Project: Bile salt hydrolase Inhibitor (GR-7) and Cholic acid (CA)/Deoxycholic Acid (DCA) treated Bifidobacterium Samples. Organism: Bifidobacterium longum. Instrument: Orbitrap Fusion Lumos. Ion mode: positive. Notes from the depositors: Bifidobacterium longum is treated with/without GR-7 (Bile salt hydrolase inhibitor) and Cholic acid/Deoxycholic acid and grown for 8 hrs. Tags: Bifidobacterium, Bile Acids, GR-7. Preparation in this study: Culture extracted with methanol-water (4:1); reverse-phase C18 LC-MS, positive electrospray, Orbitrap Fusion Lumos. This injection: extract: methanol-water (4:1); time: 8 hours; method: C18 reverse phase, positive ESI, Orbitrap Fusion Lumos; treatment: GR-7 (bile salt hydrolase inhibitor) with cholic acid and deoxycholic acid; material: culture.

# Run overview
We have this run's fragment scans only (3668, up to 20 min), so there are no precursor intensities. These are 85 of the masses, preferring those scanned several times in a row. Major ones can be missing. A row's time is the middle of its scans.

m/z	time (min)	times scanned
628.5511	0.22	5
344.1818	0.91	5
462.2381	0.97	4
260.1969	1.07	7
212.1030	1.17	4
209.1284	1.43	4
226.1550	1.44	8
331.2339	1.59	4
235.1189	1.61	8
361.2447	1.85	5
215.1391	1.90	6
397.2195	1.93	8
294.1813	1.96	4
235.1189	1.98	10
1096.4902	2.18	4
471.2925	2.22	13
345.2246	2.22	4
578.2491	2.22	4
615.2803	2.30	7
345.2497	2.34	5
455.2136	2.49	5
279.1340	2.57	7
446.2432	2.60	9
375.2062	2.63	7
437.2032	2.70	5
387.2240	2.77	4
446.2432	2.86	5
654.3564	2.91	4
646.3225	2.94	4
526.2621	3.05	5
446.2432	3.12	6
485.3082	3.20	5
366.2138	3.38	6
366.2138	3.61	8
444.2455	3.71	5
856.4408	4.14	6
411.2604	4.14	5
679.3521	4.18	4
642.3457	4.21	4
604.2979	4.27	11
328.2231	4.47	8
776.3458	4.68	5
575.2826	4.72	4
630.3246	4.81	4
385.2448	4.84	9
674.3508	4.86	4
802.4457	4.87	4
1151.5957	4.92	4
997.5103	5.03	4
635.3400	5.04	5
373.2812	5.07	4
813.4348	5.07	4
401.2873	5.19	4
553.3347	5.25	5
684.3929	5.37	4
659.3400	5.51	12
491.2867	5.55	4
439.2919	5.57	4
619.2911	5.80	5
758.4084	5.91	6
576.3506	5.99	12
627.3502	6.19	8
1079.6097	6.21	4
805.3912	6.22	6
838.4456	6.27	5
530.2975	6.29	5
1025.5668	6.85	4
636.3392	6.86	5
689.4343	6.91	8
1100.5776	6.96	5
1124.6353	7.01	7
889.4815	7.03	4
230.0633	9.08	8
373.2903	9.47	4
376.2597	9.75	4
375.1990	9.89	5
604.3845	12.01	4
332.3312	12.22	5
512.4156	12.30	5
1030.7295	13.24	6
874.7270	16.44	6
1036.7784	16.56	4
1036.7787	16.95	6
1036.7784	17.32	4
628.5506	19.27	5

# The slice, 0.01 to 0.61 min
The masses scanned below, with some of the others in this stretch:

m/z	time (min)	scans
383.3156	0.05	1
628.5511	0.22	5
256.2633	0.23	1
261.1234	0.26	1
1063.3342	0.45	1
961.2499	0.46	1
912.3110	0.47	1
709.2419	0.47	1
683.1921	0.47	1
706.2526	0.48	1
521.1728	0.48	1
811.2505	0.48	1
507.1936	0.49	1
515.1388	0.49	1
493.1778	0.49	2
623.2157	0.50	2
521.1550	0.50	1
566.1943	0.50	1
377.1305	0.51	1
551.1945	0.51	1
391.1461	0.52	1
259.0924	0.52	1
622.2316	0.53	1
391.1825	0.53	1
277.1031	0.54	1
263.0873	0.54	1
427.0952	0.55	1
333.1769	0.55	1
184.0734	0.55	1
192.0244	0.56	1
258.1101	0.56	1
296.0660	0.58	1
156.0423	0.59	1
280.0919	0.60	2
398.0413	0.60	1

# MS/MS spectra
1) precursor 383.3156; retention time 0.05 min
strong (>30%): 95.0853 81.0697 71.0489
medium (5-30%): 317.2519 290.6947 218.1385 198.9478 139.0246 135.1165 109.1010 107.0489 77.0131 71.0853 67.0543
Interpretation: Composition C23H43O4+; not identified further. Possibly formed in the source. (p = 0.99).
Peak formulas, by exact mass:
- 135.1165: C10H15+
- 109.1010: C8H13+
- 107.0489: C7H7O+
- 95.0853: C7H11+
- 81.0697: C6H9+
- 71.0853: C5H11+
- 71.0489: C4H7O+
- 67.0543: C5H7+

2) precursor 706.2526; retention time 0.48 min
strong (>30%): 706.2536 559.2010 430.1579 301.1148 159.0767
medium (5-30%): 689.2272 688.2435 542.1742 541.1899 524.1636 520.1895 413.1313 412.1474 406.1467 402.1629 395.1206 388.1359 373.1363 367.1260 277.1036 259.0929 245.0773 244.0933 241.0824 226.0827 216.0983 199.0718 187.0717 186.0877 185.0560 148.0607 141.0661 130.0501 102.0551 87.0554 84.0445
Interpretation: C26H40N7O16+; most likely C26H39N7O16 as [M+H]+. No structure assigned. (p = 0.96). Class: Polypeptides.
Peak formulas, by exact mass:
- 706.2536: C26H40N7O16+ precursor
- 689.2272: C26H37N6O16+
- 688.2435: C26H38N7O15+
- 430.1579: C18H26N2O10+•
- 413.1313: C18H23NO10+•
- 412.1474: C18H24N2O9+•
- 406.1467: C16H20N7O6+
- 402.1629: C17H26N2O9+•
- 395.1206: C18H21NO9+•
- 388.1359: C16H18N7O5+
- 373.1363: C16H23NO9+•
- 367.1260: C17H21NO8+•
- 301.1148: C11H17N4O6+
- 186.0877: C7H12N3O3+
- 159.0767: C6H11N2O3+
- 141.0661: C6H9N2O2+
- 130.0501: C5H8NO3+
- 102.0551: C4H8NO2+
- 87.0554: C3H7N2O+
- 84.0445: C4H6NO+
Structure candidates for C26H39N7O16 [M+H]+, most likely first:
- CC(NC(=O)C(N)CC(=O)O)C(=O)NC(CC(N)=O)C(=O)NC(CCC(=O)O)C(=O)NC(CCC(=O)O)C(=O)NC(CCC(=O)O)C(=O)O (in silico) 0.11
- none of these 0.89

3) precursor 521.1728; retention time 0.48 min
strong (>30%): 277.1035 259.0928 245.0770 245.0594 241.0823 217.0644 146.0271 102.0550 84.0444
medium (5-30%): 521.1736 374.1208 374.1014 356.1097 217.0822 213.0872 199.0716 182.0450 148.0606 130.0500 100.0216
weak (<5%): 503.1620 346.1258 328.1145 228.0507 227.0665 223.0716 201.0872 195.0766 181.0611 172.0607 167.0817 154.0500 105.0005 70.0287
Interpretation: C19H29N4O13+; most likely C19H28N4O13 as [M+H]+. No structure assigned. (p = 0.98).
Peak formulas, by exact mass:
- 521.1736: C19H29N4O13+ precursor
- 503.1620: C19H27N4O12+
- 277.1035: C10H17N2O7+
- 259.0928: C10H15N2O6+
- 245.0770: C9H13N2O6+
- 245.0594: C17H9O2+
- 241.0823: C10H13N2O5+
- 217.0822: C8H13N2O5+
- 217.0644: C16H9O+
- 213.0872: C9H13N2O4+
- 199.0716: C8H11N2O4+
- 195.0766: C9H11N2O3+
- 182.0450: C8H8NO4+
- 148.0606: C5H10NO4+
- 130.0500: C5H8NO3+
- 102.0550: C4H8NO2+
- 84.0444: C4H6NO+

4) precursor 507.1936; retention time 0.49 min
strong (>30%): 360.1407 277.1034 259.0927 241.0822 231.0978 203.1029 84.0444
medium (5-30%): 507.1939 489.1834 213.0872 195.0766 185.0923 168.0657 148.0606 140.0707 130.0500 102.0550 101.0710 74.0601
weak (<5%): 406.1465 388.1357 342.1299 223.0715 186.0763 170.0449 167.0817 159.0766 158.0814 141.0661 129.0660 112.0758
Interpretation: C19H31N4O12+; most likely C19H30N4O12 as [M+H]+. No structure assigned. (p = 1.00). Class: Polypeptides.
Peak formulas, by exact mass:
- 507.1939: C19H31N4O12+ precursor
- 489.1834: C19H29N4O11+
- 360.1407: C14H22N3O8+
- 342.1299: C14H20N3O7+
- 277.1034: C10H17N2O7+
- 259.0927: C10H15N2O6+
- 241.0822: C10H13N2O5+
- 231.0978: C9H15N2O5+
- 213.0872: C9H13N2O4+
- 203.1029: C8H15N2O4+
- 195.0766: C9H11N2O3+
- 185.0923: C8H13N2O3+
- 168.0657: C8H10NO3+
- 167.0817: C8H11N2O2+
- 148.0606: C5H10NO4+
- 140.0707: C7H10NO2+
- 130.0500: C5H8NO3+
- 112.0758: C6H10NO+
- 102.0550: C4H8NO2+
- 101.0710: C4H9N2O+
- 84.0444: C4H6NO+
- 74.0601: C3H8NO+
Structure candidates for C19H30N4O12 [M+H]+, most likely first:
- CC(O)C(N)C(=O)NC(CCC(=O)O)C(=O)NC(CCC(=O)O)C(=O)NC(CCC(=O)O)C(=O)O (in silico) 0.11
- none of these 0.89

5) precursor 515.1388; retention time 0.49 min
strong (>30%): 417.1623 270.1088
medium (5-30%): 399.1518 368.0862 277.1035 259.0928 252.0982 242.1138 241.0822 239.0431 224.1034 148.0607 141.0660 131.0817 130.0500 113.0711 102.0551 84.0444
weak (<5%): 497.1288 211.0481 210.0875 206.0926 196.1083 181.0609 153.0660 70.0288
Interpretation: C16H28N4O13P+; most likely C16H27N4O13P as [M+H]+. No structure assigned. (p = 0.99). Class: Polypeptides.
Peak formulas, by exact mass:
- 417.1623: C16H25N4O9+
- 399.1518: C14H28N2O9P+
- 270.1088: C11H16N3O5+
- 259.0928: C10H15N2O6+
- 252.0982: C11H14N3O4+
- 242.1138: C10H16N3O4+
- 241.0822: C10H13N2O5+
- 239.0431: C6H12N2O6P+
- 224.1034: C10H14N3O3+
- 153.0660: C7H9N2O2+
- 148.0607: C5H10NO4+
- 141.0660: C6H9N2O2+
- 131.0817: C5H11N2O2+
- 130.0500: C5H8NO3+
- 113.0711: C5H9N2O+
- 102.0551: C4H8NO2+
- 84.0444: C4H6NO+

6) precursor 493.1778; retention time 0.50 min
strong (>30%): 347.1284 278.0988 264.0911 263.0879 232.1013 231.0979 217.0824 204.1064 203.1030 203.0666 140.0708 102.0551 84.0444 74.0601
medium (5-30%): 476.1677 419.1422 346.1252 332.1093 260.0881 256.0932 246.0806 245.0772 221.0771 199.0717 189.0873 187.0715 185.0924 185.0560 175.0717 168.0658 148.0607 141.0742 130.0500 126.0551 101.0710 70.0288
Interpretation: C18H29N4O12+; most likely C18H28N4O12 as [M+H]+. No structure assigned. (p = 1.00). Class: Polypeptides.
Peak formulas, by exact mass:
- 419.1422: C17H25NO11+•
- 347.1284: C10H23N2O11+
- 332.1093: C12H18N3O8+
- 278.0988: C9H16N3O7+
- 263.0879: C9H15N2O7+
- 260.0881: C9H14N3O6+
- 256.0932: C10H14N3O5+
- 245.0772: C9H13N2O6+
- 231.0979: C9H15N2O5+
- 221.0771: C7H13N2O6+
- 217.0824: C8H13N2O5+
- 203.1030: C8H15N2O4+
- 203.0666: C7H11N2O5+
- 199.0717: C8H11N2O4+
- 189.0873: C7H13N2O4+
- 187.0715: C7H11N2O4+
- 185.0924: C8H13N2O3+
- 185.0560: C7H9N2O4+
- 175.0717: C6H11N2O4+
- 168.0658: C8H10NO3+
- 148.0607: C5H10NO4+
- 140.0708: C7H10NO2+
- 130.0500: C5H8NO3+
- 126.0551: C6H8NO2+
- 102.0551: C4H8NO2+
- 101.0710: C4H9N2O+
- 84.0444: C4H6NO+
- 74.0601: C3H8NO+
- 70.0288: C3H4NO+

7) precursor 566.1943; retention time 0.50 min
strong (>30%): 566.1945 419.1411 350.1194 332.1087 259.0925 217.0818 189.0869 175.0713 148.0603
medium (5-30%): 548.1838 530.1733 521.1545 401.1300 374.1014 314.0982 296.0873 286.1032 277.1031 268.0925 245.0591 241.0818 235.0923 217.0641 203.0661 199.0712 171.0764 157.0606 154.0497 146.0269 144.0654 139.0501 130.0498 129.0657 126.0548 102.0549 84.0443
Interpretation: C20H32N5O14+; most likely C20H31N5O14 as [M+H]+. No structure assigned. (p = 0.96). Class: Polypeptides.
Peak formulas, by exact mass:
- 566.1945: C20H32N5O14+ precursor
- 548.1838: C20H30N5O13+
- 530.1733: C20H28N5O12+
- 419.1411: C15H23N4O10+
- 401.1300: C15H21N4O9+
- 350.1194: C12H20N3O9+
- 332.1087: C12H18N3O8+
- 314.0982: C12H16N3O7+
- 296.0873: C12H14N3O6+
- 286.1032: C11H16N3O6+
- 277.1031: C10H17N2O7+
- 268.0925: C11H14N3O5+
- 259.0925: C10H15N2O6+
- 245.0591: C17H9O2+
- 241.0818: C10H13N2O5+
- 235.0923: C8H15N2O6+
- 217.0818: C8H13N2O5+
- 217.0641: C16H9O+
- 203.0661: C7H11N2O5+
- 199.0712: C8H11N2O4+
- 189.0869: C7H13N2O4+
- 175.0713: C6H11N2O4+
- 171.0764: C7H11N2O3+
- 157.0606: C6H9N2O3+
- 154.0497: C7H8NO3+
- 148.0603: C5H10NO4+
- 144.0654: C6H10NO3+
- 139.0501: C6H7N2O2+
- 130.0498: C5H8NO3+
- 129.0657: C5H9N2O2+
- 126.0548: C6H8NO2+
- 102.0549: C4H8NO2+
- 84.0443: C4H6NO+
Structure candidates for C20H31N5O14 [M+H]+, most likely first:
- NC(CO)C(=O)NC(CCC(=O)O)C(=O)NC(CC(=O)O)C(=O)NC(CO)C(=O)NC(CCC(=O)O)C(=O)O (in silico) 0.10
- CC(O)C(NC(=O)C(N)CC(=O)O)C(=O)NC(CC(=O)O)C(=O)NC(CO)C(=O)NC(CCC(=O)O)C(=O)O (in silico) 0.05
- none of these 0.85

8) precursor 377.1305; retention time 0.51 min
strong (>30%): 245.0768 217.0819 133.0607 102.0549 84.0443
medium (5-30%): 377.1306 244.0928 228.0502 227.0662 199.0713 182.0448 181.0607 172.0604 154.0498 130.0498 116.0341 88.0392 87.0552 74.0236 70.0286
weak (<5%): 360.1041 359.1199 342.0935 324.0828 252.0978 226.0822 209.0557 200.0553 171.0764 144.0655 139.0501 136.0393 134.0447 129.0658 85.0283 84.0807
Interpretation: C13H21N4O9+; most likely C13H20N4O9 as [M+H]+. No structure assigned. (p = 0.98).
Peak formulas, by exact mass:
- 377.1306: C13H21N4O9+ precursor
- 360.1041: C13H18N3O9+
- 324.0828: C13H14N3O7+
- 245.0768: C9H13N2O6+
- 244.0928: C9H14N3O5+
- 228.0502: C9H10NO6+
- 227.0662: C9H11N2O5+
- 217.0819: C8H13N2O5+
- 199.0713: C8H11N2O4+
- 182.0448: C8H8NO4+
- 181.0607: C8H9N2O3+
- 172.0604: C7H10NO4+
- 171.0764: C7H11N2O3+
- 154.0498: C7H8NO3+
- 136.0393: C7H6NO2+
- 133.0607: C4H9N2O3+
- 130.0498: C5H8NO3+
- 116.0341: C4H6NO3+
- 102.0549: C4H8NO2+
- 88.0392: C3H6NO2+
- 87.0552: C3H7N2O+
- 84.0443: C4H6NO+
- 74.0236: C2H4NO2+
- 70.0286: C3H4NO+
Structure candidates for C13H20N4O9 [M+H]+, most likely first:
- Asp-Glu-Asn, NC(=O)CC(NC(=O)C(CCC(=O)O)NC(=O)C(N)CC(=O)O)C(=O)O 0.46
- Glu-Asp-Asn, NC(=O)CC(NC(=O)C(CC(=O)O)NC(=O)C(N)CCC(=O)O)C(=O)O 0.03
- none of these 0.51

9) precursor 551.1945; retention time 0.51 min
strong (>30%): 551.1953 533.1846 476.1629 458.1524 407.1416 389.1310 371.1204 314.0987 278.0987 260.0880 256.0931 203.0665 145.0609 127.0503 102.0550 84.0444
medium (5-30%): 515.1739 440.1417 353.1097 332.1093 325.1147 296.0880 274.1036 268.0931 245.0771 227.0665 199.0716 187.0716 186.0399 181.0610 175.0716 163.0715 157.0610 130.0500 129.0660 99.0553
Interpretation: C19H31N6O13+; most likely C19H30N6O13 as [M+H]+. No structure assigned. (p = 0.99). Class: Polypeptides.
Peak formulas, by exact mass:
- 551.1953: C19H31N6O13+ precursor
- 533.1846: C19H29N6O12+
- 515.1739: C19H27N6O11+
- 476.1629: C17H26N5O11+
- 458.1524: C17H24N5O10+
- 440.1417: C17H22N5O9+
- 371.1204: C14H19N4O8+
- 353.1097: C14H17N4O7+
- 332.1093: C12H18N3O8+
- 325.1147: C13H17N4O6+
- 314.0987: C12H16N3O7+
- 296.0880: C12H14N3O6+
- 278.0987: C9H16N3O7+
- 274.1036: C10H16N3O6+
- 268.0931: C11H14N3O5+
- 260.0880: C9H14N3O6+
- 256.0931: C10H14N3O5+
- 186.0399: C7H8NO5+
- 181.0610: C8H9N2O3+
- 163.0715: C5H11N2O4+
- 157.0610: C6H9N2O3+
- 145.0609: C5H9N2O3+
- 130.0500: C5H8NO3+
- 129.0660: C5H9N2O2+
- 127.0503: C5H7N2O2+
- 102.0550: C4H8NO2+
- 99.0553: C4H7N2O+
- 84.0444: C4H6NO+

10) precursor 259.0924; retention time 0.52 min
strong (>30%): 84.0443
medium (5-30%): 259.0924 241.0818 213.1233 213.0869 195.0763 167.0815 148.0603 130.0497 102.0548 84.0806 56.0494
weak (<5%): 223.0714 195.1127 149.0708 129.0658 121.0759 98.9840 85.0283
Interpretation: Composition C10H15N2O6+; not identified further. (p = 1.00). Class: Carboxylic acids and derivatives.
Peak formulas, by exact mass:
- 259.0924: C10H15N2O6+ precursor
- 241.0818: C10H13N2O5+
- 213.0869: C9H13N2O4+
- 195.0763: C9H11N2O3+
- 167.0815: C8H11N2O2+
- 149.0708: C8H9N2O+
- 148.0603: C5H10NO4+
- 130.0497: C5H8NO3+
- 121.0759: C7H9N2+
- 102.0548: C4H8NO2+
- 84.0806: C5H10N+
- 84.0443: C4H6NO+
- 56.0494: C3H6N+

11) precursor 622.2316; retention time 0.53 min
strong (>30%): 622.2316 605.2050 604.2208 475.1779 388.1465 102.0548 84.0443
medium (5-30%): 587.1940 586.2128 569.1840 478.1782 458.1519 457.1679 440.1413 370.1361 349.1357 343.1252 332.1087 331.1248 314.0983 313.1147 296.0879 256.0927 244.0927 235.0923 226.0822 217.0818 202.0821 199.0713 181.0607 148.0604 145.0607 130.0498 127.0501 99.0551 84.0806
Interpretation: C22H36N7O14+; most likely C22H35N7O14 as [M+H]+. No structure assigned. (p = 1.00). Class: Polypeptides.
Peak formulas, by exact mass:
- 622.2316: C22H36N7O14+ precursor
- 605.2050: C22H33N6O14+
- 604.2208: C22H34N7O13+
- 587.1940: C22H31N6O13+
- 569.1840: C22H29N6O12+
- 478.1782: C17H28N5O11+
- 458.1519: C17H24N5O10+
- 457.1679: C17H25N6O9+
- 440.1413: C17H22N5O9+
- 388.1465: C14H22N5O8+
- 370.1361: C14H20N5O7+
- 349.1357: C12H21N4O8+
- 343.1252: C13H19N4O7+
- 332.1087: C12H18N3O8+
- 331.1248: C12H19N4O7+
- 314.0983: C12H16N3O7+
- 313.1147: C12H17N4O6+
- 256.0927: C10H14N3O5+
- 244.0927: C9H14N3O5+
- 235.0923: C8H15N2O6+
- 226.0822: C9H12N3O4+
- 217.0818: C8H13N2O5+
- 202.0821: C7H12N3O4+
- 199.0713: C8H11N2O4+
- 181.0607: C8H9N2O3+
- 148.0604: C5H10NO4+
- 145.0607: C5H9N2O3+
- 130.0498: C5H8NO3+
- 127.0501: C5H7N2O2+
- 102.0548: C4H8NO2+
- 99.0551: C4H7N2O+
- 84.0806: C5H10N+
- 84.0443: C4H6NO+

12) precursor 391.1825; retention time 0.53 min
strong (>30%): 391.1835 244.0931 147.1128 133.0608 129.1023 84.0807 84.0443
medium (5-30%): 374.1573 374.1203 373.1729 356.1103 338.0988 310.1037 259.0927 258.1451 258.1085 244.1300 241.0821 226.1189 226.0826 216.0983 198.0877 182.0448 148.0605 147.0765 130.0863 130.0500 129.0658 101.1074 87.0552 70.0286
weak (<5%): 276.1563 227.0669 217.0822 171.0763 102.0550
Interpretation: C15H27N4O8+; most likely C15H26N4O8 as [M+H]+. No structure assigned. (p = 0.99).
Peak formulas, by exact mass:
- 391.1835: C15H27N4O8+ precursor
- 310.1037: C13H16N3O6+
- 259.0927: C10H15N2O6+
- 258.1451: C11H20N3O4+
- 258.1085: C10H16N3O5+
- 244.0931: C9H14N3O5+
- 241.0821: C10H13N2O5+
- 227.0669: C9H11N2O5+
- 226.1189: C10H16N3O3+
- 226.0826: C9H12N3O4+
- 217.0822: C8H13N2O5+
- 216.0983: C8H14N3O4+
- 198.0877: C8H12N3O3+
- 182.0448: C8H8NO4+
- 171.0763: C7H11N2O3+
- 148.0605: C5H10NO4+
- 147.1128: C6H15N2O2+
- 147.0765: C5H11N2O3+
- 133.0608: C4H9N2O3+
- 130.0863: C6H12NO2+
- 130.0500: C5H8NO3+
- 129.1023: C6H13N2O+
- 129.0658: C5H9N2O2+
- 102.0550: C4H8NO2+
- 101.1074: C5H13N2+
- 87.0552: C3H7N2O+
- 84.0807: C5H10N+
- 84.0443: C4H6NO+
- 70.0286: C3H4NO+

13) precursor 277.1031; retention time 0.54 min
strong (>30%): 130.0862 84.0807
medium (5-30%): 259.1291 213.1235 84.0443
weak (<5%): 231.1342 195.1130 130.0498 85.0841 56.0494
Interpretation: Composition C10H17N2O7+; not identified further. (p = 1.00). Class: Carboxylic acids and derivatives.
Peak formulas, by exact mass:
- 130.0862: C6H12NO2+
- 84.0807: C5H10N+
- 84.0443: C4H6NO+

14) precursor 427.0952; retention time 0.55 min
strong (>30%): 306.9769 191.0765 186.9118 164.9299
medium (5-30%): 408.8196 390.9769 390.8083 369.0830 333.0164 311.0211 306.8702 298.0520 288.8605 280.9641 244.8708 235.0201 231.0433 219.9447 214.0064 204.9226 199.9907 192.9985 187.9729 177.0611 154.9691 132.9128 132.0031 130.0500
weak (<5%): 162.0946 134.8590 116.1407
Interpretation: Precursor loses C5H7NO3 to 298.0520. Small ions: 130.0500 C5H8NO3+.

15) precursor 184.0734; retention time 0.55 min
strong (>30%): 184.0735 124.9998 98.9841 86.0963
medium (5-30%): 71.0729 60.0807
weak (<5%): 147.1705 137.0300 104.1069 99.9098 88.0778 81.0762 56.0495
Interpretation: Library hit: Phosphocholine; C5H15NO4P; [M]+; C[N+](C)(C)CCOP(=O)(O)O. (Organic nitrogen compounds > Organonitrogen compounds).
Peak formulas, by exact mass:
- 184.0735: C5H15NO4P+ precursor
- 124.9998: C2H6O4P+
- 104.1069: C5H14NO+ choline
- 98.9841: H4O4P+
- 86.0963: C5H12N+
- 60.0807: C3H10N+ protonated trimethylamine
- 56.0495: C3H6N+

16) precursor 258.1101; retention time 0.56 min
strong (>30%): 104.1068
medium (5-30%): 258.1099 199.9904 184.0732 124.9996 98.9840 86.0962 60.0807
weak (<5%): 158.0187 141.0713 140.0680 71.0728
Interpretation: Neutral formula C8H20NO6P ([M+H]+); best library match Glycero-3-phosphocholine, SMILES C[N+](C)(C)CCOP(=O)([O-])OCC(O)CO. Belongs to Glycerophospholipids.
Peak formulas, by exact mass:
- 258.1099: C8H21NO6P+ precursor
- 184.0732: C5H15NO4P+
- 124.9996: C2H6O4P+
- 104.1068: C5H14NO+
- 98.9840: H4O4P+
- 86.0962: C5H12N+
- 60.0807: C3H10N+

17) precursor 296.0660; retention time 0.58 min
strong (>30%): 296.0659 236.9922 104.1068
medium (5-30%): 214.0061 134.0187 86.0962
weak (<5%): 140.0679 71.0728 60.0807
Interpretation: Comes out with scan 16, and the two masses fit one molecule, C8H20NO6P, as [M+H]+ there and [M+K]+ here. C8H20NO6P, seen as [M+K]+; assigned to Glycero-3-phosphocholine, C[N+](C)(C)CCOP(=O)([O-])OCC(O)CO. (p = 0.95). Class: Glycerophospholipids.
Peak formulas, by exact mass:
- 296.0659: C8H20KNO6P+ precursor
- 236.9922: C5H11KO6P+ (*CCOP(=O)([O-])OCC(O)CO)
- 104.1068: C5H14NO+ choline
- 86.0962: C5H12N+
Structure candidates for C8H20NO6P [M+K]+, most likely first:
- Glycero-3-phosphocholine, C[N+](C)(C)CCOP(=O)([O-])OCC(O)CO 0.95
- none of these 0.05

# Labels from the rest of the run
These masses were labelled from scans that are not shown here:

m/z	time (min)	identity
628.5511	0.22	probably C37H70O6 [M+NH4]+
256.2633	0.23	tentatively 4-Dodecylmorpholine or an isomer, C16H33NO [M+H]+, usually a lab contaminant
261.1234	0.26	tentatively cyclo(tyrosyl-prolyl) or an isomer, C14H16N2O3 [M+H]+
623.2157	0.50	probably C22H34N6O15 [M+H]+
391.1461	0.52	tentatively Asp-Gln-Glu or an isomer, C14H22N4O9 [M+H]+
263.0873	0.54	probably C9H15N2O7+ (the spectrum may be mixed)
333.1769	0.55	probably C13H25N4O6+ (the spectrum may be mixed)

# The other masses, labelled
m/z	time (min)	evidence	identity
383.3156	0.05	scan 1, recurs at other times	C23H43O4+ (perhaps background, or a peak's tail)
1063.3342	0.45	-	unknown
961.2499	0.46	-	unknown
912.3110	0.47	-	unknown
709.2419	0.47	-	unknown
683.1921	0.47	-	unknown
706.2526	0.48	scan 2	probably C26H39N7O16 [M+H]+
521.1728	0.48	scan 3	probably C19H28N4O13 [M+H]+
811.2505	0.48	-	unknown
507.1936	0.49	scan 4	probably C19H30N4O12 [M+H]+
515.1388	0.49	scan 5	probably C16H27N4O13P [M+H]+
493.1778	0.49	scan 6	probably C18H28N4O12 [M+H]+
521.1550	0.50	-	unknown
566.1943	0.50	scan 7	probably C20H31N5O14 [M+H]+
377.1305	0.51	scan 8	probably C13H20N4O9 [M+H]+
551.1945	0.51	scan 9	probably C19H30N6O13 [M+H]+
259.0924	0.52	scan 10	C10H15N2O6+
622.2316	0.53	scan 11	probably C22H35N7O14 [M+H]+
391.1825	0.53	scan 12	probably C15H26N4O8 [M+H]+
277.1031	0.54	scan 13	C10H17N2O7+
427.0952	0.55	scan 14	unknown
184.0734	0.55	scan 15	putatively Phosphocholine, C5H15NO4P [M]+
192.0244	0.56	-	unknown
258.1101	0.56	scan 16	putatively Glycero-3-phosphocholine, C8H20NO6P [M+H]+
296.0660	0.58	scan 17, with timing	probably [M+K]+ of the molecule that gives 258.1101 (putatively Glycero-3-phosphocholine)
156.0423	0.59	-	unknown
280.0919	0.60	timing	probably [M+Na]+ of the molecule that gives 258.1101 (putatively Glycero-3-phosphocholine)
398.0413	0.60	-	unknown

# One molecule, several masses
- At 0.56 min, 3 masses probably come from one molecule, putatively Glycero-3-phosphocholine (C8H20NO6P): 258.1101 [M+H]+, 280.0919 [M+Na]+ and 296.0660 [M+K]+.